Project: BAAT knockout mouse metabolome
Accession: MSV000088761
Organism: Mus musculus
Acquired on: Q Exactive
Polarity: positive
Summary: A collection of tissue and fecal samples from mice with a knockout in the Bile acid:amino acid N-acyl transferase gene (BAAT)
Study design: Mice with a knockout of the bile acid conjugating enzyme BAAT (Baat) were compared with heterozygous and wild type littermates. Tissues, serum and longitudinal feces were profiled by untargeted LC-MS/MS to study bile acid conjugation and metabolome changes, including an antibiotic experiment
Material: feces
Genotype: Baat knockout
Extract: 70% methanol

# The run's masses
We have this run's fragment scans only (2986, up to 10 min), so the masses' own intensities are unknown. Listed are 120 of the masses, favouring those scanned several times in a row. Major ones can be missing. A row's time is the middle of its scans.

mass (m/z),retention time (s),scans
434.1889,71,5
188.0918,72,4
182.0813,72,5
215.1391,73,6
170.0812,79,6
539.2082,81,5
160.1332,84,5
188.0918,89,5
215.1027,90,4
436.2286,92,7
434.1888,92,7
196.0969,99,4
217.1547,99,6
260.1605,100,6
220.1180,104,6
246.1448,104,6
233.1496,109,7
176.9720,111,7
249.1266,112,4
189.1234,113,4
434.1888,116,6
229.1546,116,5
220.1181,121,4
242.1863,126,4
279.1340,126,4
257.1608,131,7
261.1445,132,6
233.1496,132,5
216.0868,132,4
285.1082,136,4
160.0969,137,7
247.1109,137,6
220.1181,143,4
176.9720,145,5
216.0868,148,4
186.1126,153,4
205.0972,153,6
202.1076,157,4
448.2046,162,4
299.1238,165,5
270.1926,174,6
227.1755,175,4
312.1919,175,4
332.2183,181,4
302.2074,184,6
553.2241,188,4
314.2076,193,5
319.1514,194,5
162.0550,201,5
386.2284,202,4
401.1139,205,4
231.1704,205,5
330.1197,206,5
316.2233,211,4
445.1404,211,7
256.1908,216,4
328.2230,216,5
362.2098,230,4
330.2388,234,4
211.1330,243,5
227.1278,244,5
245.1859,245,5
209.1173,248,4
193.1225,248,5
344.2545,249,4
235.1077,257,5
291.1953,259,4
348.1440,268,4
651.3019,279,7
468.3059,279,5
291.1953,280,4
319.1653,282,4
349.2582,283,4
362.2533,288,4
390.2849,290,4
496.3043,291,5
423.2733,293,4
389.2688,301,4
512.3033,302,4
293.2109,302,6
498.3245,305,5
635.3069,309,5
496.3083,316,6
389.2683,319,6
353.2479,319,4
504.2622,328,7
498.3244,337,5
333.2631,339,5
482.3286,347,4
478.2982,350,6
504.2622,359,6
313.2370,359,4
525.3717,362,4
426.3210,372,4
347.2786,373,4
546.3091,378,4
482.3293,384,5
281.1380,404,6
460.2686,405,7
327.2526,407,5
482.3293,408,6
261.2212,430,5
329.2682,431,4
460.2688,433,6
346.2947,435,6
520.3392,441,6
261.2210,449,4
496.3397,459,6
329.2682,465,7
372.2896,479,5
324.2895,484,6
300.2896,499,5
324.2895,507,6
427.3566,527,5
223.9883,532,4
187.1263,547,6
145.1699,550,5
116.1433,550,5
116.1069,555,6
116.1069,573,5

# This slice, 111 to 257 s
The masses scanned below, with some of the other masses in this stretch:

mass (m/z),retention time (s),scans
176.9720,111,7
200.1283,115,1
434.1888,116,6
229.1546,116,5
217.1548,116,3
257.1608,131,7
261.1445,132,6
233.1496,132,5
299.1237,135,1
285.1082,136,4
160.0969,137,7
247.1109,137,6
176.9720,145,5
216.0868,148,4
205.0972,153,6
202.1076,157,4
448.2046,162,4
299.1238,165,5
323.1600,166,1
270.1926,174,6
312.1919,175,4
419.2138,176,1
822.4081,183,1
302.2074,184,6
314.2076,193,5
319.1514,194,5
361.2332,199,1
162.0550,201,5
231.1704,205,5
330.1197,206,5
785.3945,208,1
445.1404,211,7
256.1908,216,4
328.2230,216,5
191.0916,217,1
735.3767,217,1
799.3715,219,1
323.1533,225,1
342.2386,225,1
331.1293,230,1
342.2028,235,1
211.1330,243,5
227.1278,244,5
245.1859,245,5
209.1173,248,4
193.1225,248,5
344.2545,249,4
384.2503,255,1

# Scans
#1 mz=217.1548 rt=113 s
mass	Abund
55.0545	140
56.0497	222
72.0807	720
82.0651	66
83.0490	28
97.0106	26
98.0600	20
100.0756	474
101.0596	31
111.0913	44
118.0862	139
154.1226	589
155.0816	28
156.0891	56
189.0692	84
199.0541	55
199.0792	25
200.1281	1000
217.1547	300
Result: [M+H]+ of C10H20N2O3; best candidate, uncertain: 2-(5-aminopentanoylamino)-3-methylbutanoic acid, CC(C)C(NC(=O)CCCCN)C(=O)O.
Possible structures for C10H20N2O3 [M+H]+ (probability):
  0.62 2-(5-aminopentanoylamino)-3-methylbutanoic acid, CC(C)C(NC(=O)CCCCN)C(=O)O
  0.05 2-(5-aminopentanoylamino)pentanoic acid, CCCC(NC(=O)CCCCN)C(=O)O
  0.33 something else
Peak assignments:
  217.1547 C10H21N2O3+ precursor
  200.1281 C10H18NO3+ (loss of NH3)
  154.1226 C9H16NO+ (loss of CH5NO2)
  118.0862 C5H12NO2+ (loss of C5H9NO)
  111.0913 C6H11N2+
  100.0756 C5H10NO+
  82.0651 C5H8N+
  72.0807 C4H10N+
  56.0497 C3H6N+
  55.0545 C4H7+

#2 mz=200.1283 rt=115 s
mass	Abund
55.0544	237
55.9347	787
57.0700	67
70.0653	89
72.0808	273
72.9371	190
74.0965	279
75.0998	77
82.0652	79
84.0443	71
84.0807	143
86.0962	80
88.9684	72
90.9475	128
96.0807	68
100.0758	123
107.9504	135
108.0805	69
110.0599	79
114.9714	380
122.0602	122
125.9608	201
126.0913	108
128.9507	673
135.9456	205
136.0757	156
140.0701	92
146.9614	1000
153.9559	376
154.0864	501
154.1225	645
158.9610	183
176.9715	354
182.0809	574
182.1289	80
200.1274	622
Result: Elutes with scan 1, and together they fit one molecule, C10H20N2O3, as [M+H]+ there and [M+H-NH3]+ here. That would make the ion C10H18NO3+.

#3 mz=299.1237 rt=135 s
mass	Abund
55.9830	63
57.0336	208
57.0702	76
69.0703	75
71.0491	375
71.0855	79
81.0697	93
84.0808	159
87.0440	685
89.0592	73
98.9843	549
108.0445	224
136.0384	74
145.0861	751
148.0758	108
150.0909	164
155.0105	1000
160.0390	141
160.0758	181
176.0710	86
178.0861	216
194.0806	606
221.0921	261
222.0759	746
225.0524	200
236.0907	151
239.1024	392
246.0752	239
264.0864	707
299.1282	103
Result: Best ion formula, uncertain: C13H19N2O6+. A better scan would help confirm this.
Peak assignments:
  264.0864 C13H14NO5+ (loss of H2O + NH3)
  246.0752 C13H12NO4+ (loss of 2 H2O + NH3)
  239.1024 C11H15N2O4+ (loss of C2H4O2)
  236.0907 C12H14NO4+ (loss of CH5NO2)
  222.0759 C11H12NO4+ (loss of C2H7NO2)
  221.0921 C11H13N2O3+ (loss of C2H6O3)
  194.0806 C10H12NO3+
  178.0861 C10H12NO2+
  176.0710 C10H10NO2+
  160.0758 C10H10NO+
  160.0390 C9H6NO2+
  150.0909 C9H12NO+
  148.0758 C9H10NO+
  145.0861 C7H13O3+
  136.0384 C7H6NO2+
  108.0445 C6H6NO+
  89.0592 C4H9O2+
  87.0440 C4H7O2+
  84.0808 C5H10N+
  81.0697 C6H9+
  71.0855 C5H11+
  71.0491 C4H7O+
  69.0703 C5H9+
  57.0702 C4H9+
  57.0336 C3H5O+

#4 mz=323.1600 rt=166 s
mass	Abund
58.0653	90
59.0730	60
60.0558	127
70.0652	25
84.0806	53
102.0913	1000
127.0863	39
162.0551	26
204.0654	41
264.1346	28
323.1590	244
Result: Candidate ion formulas, none certain: C16H23N2O5+, score 0.81. The first would be C16H22N2O5 as [M+H]+. Assuming C16H23N2O5+: peaks explained: 204.0654 C11H10NO3+, 102.0913 C5H12NO+, 84.0806 C5H10N+, 58.0653 C3H8N+.

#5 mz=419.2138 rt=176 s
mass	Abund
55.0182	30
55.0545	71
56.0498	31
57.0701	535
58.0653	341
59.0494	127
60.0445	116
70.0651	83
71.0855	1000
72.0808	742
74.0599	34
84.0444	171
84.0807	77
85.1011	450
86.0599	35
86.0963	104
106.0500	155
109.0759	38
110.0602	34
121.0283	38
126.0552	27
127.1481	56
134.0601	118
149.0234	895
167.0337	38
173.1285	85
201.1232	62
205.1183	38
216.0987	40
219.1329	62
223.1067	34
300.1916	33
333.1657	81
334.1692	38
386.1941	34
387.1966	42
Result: Ion C17H31N4O8+, likely [M+H]+ of C17H30N4O8; structure open. A better scan would help confirm this.
Peak assignments:
  333.1657 C14H25N2O7+ (loss of C3H6N2O)
  219.1329 C9H19N2O4+
  201.1232 C9H17N2O3+
  173.1285 C8H17N2O2+
  149.0234 C8H5O3+
  134.0601 C8H8NO+
  127.1481 C9H19+
  106.0500 C3H8NO3+
  86.0963 C5H12N+
  85.1011 C6H13+
  84.0807 C5H10N+
  84.0444 C4H6NO+
  72.0808 C4H10N+
  71.0855 C5H11+
  70.0651 C4H8N+
  60.0445 C2H6NO+
  59.0494 C3H7O+
  58.0653 C3H8N+
  57.0701 C4H9+
  55.0545 C4H7+

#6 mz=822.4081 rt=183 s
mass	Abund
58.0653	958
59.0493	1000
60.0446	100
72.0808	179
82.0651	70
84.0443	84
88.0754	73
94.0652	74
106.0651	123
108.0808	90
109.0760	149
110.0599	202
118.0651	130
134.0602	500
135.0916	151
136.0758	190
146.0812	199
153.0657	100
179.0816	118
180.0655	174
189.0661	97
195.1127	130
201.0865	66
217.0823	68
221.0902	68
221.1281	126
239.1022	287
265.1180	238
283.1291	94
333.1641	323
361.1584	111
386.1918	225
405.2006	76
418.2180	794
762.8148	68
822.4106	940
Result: Low-mass fragments fit 153.0657 C7H9N2O2+, 146.0812 C6H12NO3+, 136.0758 C8H10NO+, 135.0916 C8H11N2+, 118.0651 C8H8N+, 110.0599 C6H8NO+, 109.0760 C6H9N2+, 108.0808 C7H10N+, 106.0651 C7H8N+, 94.0652 C6H8N+, 88.0754 C4H10NO+, 84.0443 C4H6NO+, 82.0651 C5H8N+, 72.0808 C4H10N+, 60.0446 C2H6NO+, 59.0493 C3H7O+, 58.0653 C3H8N+. Commonly read as 136.0758 (tyrosine immonium), though other structures fit.

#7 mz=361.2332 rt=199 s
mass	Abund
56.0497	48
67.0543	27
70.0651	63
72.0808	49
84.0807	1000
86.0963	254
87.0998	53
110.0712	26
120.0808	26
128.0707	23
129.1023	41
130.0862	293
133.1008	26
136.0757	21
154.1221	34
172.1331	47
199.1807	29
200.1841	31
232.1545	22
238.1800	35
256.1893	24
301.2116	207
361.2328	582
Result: Ion C17H33N2O6+, likely [M+H]+ of C17H32N2O6; structure open.
Peak assignments:
  361.2328 C17H33N2O6+ precursor
  301.2116 C15H29N2O4+ (loss of C2H4O2)
  172.1331 C9H18NO2+
  130.0862 C6H12NO2+
  129.1023 C6H13N2O+
  86.0963 C5H12N+
  84.0807 C5H10N+
  72.0808 C4H10N+
  70.0651 C4H8N+
  56.0497 C3H6N+

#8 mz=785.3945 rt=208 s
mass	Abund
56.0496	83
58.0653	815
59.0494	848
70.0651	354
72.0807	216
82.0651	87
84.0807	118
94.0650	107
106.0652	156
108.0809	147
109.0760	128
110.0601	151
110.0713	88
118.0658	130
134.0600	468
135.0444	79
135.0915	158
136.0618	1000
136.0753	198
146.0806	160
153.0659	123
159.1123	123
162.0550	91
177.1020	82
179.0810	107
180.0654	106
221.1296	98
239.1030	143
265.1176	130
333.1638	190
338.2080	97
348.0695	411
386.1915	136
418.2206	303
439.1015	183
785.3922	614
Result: Low-mass fragments fit 153.0659 C7H9N2O2+, 146.0806 C6H12NO3+, 136.0753 C8H10NO+, 136.0618 C5H6N5+, 135.0915 C8H11N2+, 110.0713 C5H8N3+, 110.0601 C6H8NO+, 109.0760 C6H9N2+, 108.0809 C7H10N+, 106.0652 C7H8N+, 94.0650 C6H8N+, 84.0807 C5H10N+, 82.0651 C5H8N+, 72.0807 C4H10N+, 70.0651 C4H8N+, 59.0494 C3H7O+, 58.0653 C3H8N+, 56.0496 C3H6N+. Commonly read as 136.0753 (tyrosine immonium), 136.0618 (protonated adenine), 70.0651 (proline immonium), though other structures fit.

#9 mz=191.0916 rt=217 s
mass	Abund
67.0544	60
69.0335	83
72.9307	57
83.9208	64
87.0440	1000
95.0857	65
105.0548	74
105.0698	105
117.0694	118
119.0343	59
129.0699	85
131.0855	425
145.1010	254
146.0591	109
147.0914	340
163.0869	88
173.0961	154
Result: Ion formula C8H15O5+; adduct and structure open. A better scan would help confirm this.

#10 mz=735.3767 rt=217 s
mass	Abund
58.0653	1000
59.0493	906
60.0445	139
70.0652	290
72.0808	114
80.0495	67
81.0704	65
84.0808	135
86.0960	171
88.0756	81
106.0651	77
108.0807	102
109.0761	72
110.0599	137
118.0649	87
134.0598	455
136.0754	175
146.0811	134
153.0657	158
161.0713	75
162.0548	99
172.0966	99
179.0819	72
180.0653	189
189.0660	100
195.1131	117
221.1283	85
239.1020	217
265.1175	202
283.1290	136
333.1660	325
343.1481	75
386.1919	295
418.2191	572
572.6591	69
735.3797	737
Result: Low-mass fragments fit 172.0966 C8H14NO3+, 153.0657 C7H9N2O2+, 146.0811 C6H12NO3+, 136.0754 C8H10NO+, 118.0649 C8H8N+, 110.0599 C6H8NO+, 109.0761 C6H9N2+, 108.0807 C7H10N+, 106.0651 C7H8N+, 88.0756 C4H10NO+, 86.0960 C5H12N+, 84.0808 C5H10N+, 81.0704 C6H9+, 80.0495 C5H6N+, 72.0808 C4H10N+, 70.0652 C4H8N+, 60.0445 C2H6NO+, 59.0493 C3H7O+, 58.0653 C3H8N+. Commonly read as 136.0754 (tyrosine immonium), 86.0960 (leucine or isoleucine immonium), 70.0652 (proline immonium), though other structures fit. Candidate ion formulas, none certain: C31H55N6O14+, score 0.10.

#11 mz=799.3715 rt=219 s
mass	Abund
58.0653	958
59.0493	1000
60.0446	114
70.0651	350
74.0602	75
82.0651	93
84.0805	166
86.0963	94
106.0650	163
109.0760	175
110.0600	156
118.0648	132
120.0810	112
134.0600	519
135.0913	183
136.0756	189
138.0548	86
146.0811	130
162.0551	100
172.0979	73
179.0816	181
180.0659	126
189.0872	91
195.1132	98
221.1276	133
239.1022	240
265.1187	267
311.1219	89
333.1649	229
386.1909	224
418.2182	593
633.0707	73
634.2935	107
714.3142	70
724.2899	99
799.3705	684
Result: Low-mass fragments fit 146.0811 C6H12NO3+, 138.0548 C7H8NO2+, 136.0756 C8H10NO+, 135.0913 C8H11N2+, 120.0810 C8H10N+, 118.0648 C8H8N+, 110.0600 C6H8NO+, 109.0760 C6H9N2+, 106.0650 C7H8N+, 86.0963 C5H12N+, 84.0805 C5H10N+, 82.0651 C5H8N+, 74.0602 C3H8NO+, 70.0651 C4H8N+, 60.0446 C2H6NO+, 59.0493 C3H7O+, 58.0653 C3H8N+. Commonly read as 136.0756 (tyrosine immonium), 84.0805 (lysine or pipecolate immonium), 70.0651 (proline immonium), though other structures fit.

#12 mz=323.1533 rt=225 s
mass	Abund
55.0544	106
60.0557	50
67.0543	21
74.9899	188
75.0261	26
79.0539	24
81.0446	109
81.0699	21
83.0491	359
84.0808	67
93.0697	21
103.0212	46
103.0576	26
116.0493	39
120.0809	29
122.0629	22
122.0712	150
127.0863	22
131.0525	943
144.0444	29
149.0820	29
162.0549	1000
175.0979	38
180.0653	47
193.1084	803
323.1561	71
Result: Candidate ion formulas, none certain: C15H23N4O2S+, score 0.62. The first would be C15H22N4O2S as [M+H]+. Assuming C15H23N4O2S+: assigned product ions: 193.1084 C9H13N4O+, 162.0549 C9H8NO2+, 131.0525 C6H11OS+, 122.0712 C6H8N3+, 103.0212 C4H7OS+, 84.0808 C5H10N+, 83.0491 C5H7O+, 81.0446 C4H5N2+, 74.9899 C2H3OS+, 55.0544 C4H7+.

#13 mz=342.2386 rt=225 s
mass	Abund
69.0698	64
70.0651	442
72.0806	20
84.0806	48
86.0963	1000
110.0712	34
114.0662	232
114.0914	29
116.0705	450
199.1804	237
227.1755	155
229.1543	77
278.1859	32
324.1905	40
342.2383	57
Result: [M+H]+ of C17H31N3O4; a weak lead is Ile-Ile-Pro, CCC(C)C(N)C(=O)NC(C(=O)N1CCCC1C(=O)O)C(C)CC or something close to it. Class: Carboxylic acids and derivatives.
Possible structures for C17H31N3O4 [M+H]+ (probability):
  0.25 Ile-Ile-Pro, CCC(C)C(N)C(=O)NC(C(=O)N1CCCC1C(=O)O)C(C)CC
  0.08 Ile-Leu-Pro, CCC(C)C(N)C(=O)NC(CC(C)C)C(=O)N1CCCC1C(=O)O
  0.05 Leu-Ile-Pro, CCC(C)C(NC(=O)C(N)CC(C)C)C(=O)N1CCCC1C(=O)O
  0.05 Leu-Leu-Pro, CC(C)CC(N)C(=O)NC(CC(C)C)C(=O)N1CCCC1C(=O)O
  0.57 something else
Peak assignments:
  342.2383 C17H32N3O4+ precursor
  229.1543 C11H21N2O3+
  227.1755 C12H23N2O2+
  199.1804 C11H23N2O+
  116.0705 C5H10NO2+
  114.0662 C4H8N3O+
  86.0963 C5H12N+
  84.0806 C5H10N+
  70.0651 C4H8N+
  69.0698 C5H9+

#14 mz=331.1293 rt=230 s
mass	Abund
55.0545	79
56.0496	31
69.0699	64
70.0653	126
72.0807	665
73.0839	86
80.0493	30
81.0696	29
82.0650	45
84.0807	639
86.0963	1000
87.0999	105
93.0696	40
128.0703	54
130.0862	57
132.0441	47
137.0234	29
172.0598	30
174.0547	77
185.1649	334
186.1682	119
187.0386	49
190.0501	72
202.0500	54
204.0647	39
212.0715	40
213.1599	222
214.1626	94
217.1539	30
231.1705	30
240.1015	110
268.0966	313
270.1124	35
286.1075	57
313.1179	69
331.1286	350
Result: Best ion formula, uncertain: C17H19N2O5+. This ion alone may not settle the call.
Peak assignments:
  331.1286 C17H19N2O5+ precursor
  313.1179 C17H17N2O4+ (loss of H2O)
  286.1075 C16H16NO4+ (loss of CH3NO)
  268.0966 C16H14NO3+ (loss of CH5NO2)
  240.1015 C15H14NO2+ (loss of C2H5NO3)
  202.0500 C11H8NO3+
  190.0501 C10H8NO3+
  187.0386 C11H7O3+
  174.0547 C10H8NO2+
  132.0441 C8H6NO+
  130.0862 C6H12NO2+
  128.0703 C6H10NO2+
  93.0696 C7H9+
  86.0963 C5H12N+
  84.0807 C5H10N+
  82.0650 C5H8N+
  72.0807 C4H10N+
  70.0653 C4H8N+
  69.0699 C5H9+
  55.0545 C4H7+

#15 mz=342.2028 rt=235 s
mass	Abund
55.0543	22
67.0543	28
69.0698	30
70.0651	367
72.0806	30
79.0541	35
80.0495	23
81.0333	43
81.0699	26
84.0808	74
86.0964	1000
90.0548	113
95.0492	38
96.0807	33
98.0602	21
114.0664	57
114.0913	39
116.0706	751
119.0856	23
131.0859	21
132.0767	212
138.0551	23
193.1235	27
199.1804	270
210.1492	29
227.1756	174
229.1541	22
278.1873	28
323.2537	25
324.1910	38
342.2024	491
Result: Best ion formula, uncertain: C16H28N3O5+.
Peak assignments:
  342.2024 C16H28N3O5+ precursor
  227.1756 C12H23N2O2+
  199.1804 C11H23N2O+
  132.0767 C4H10N3O2+
  116.0706 C5H10NO2+
  114.0664 C4H8N3O+
  90.0548 C3H8NO2+
  86.0964 C5H12N+
  84.0808 C5H10N+
  81.0333 C5H5O+
  70.0651 C4H8N+

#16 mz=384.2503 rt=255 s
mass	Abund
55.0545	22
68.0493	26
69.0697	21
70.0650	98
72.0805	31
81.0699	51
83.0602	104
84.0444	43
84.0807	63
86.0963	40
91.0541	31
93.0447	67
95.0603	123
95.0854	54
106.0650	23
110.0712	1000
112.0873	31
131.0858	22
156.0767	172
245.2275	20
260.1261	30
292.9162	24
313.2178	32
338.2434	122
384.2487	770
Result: Low-mass fragments fit 156.0767 C6H10N3O2+, 110.0712 C5H8N3+, 95.0854 C7H11+, 95.0603 C5H7N2+, 93.0447 C5H5N2+, 84.0807 C5H10N+, 83.0602 C4H7N2+, 81.0699 C6H9+, 70.0650 C4H8N+. Commonly read as 110.0712 (histidine immonium), though other structures fit. Candidate ion formulas, none certain: C19H34N3O5+, score 0.47.

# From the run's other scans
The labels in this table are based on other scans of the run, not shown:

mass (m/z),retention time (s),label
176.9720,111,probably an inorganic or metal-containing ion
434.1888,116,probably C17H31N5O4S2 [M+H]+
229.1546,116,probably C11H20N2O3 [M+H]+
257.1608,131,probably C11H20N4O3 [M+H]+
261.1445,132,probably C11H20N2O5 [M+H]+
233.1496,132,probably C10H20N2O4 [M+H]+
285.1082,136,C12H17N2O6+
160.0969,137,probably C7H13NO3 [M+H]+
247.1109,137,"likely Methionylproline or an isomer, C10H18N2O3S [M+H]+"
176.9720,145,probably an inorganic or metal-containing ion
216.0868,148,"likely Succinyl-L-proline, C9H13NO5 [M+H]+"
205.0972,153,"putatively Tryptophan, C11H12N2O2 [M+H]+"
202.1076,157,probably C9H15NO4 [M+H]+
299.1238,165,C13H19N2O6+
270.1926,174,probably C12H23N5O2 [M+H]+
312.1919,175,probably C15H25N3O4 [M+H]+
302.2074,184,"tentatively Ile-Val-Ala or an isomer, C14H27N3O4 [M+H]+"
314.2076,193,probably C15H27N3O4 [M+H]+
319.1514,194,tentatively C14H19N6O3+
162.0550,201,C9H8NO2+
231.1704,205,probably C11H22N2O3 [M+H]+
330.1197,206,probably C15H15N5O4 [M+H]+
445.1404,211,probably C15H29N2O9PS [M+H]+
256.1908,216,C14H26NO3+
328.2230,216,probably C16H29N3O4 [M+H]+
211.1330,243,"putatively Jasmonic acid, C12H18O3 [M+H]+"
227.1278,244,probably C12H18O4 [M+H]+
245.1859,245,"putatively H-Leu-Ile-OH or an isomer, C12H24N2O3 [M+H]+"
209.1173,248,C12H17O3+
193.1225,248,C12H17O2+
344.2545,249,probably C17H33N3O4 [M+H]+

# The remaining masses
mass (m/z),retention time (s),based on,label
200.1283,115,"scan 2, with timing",probably [M+H-NH3]+ of the molecule that gives 217.1548 (C10H20N2O3)
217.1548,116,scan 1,"tentatively 2-(5-aminopentanoylamino)-3-methylbutanoic acid, C10H20N2O3 [M+H]+"
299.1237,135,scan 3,tentatively C13H19N2O6+
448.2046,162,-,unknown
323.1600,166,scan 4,unknown
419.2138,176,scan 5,probably C17H30N4O8 [M+H]+
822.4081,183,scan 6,unknown
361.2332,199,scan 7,probably C17H32N2O6 [M+H]+
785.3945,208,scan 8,unknown
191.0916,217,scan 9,probably C8H15O5+
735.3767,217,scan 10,unknown
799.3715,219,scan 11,unknown
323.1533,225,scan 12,unknown
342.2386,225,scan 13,"tentatively Ile-Ile-Pro or an isomer, C17H31N3O4 [M+H]+"
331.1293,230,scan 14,tentatively C17H19N2O5+
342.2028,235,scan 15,tentatively C16H28N3O5+
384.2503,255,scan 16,unknown

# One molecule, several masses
- At 116 s, 2 masses probably come from one molecule, tentatively 2-(5-aminopentanoylamino)-3-methylbutanoic acid (C10H20N2O3): 217.1548 [M+H]+ and 200.1283 [M+H-NH3]+.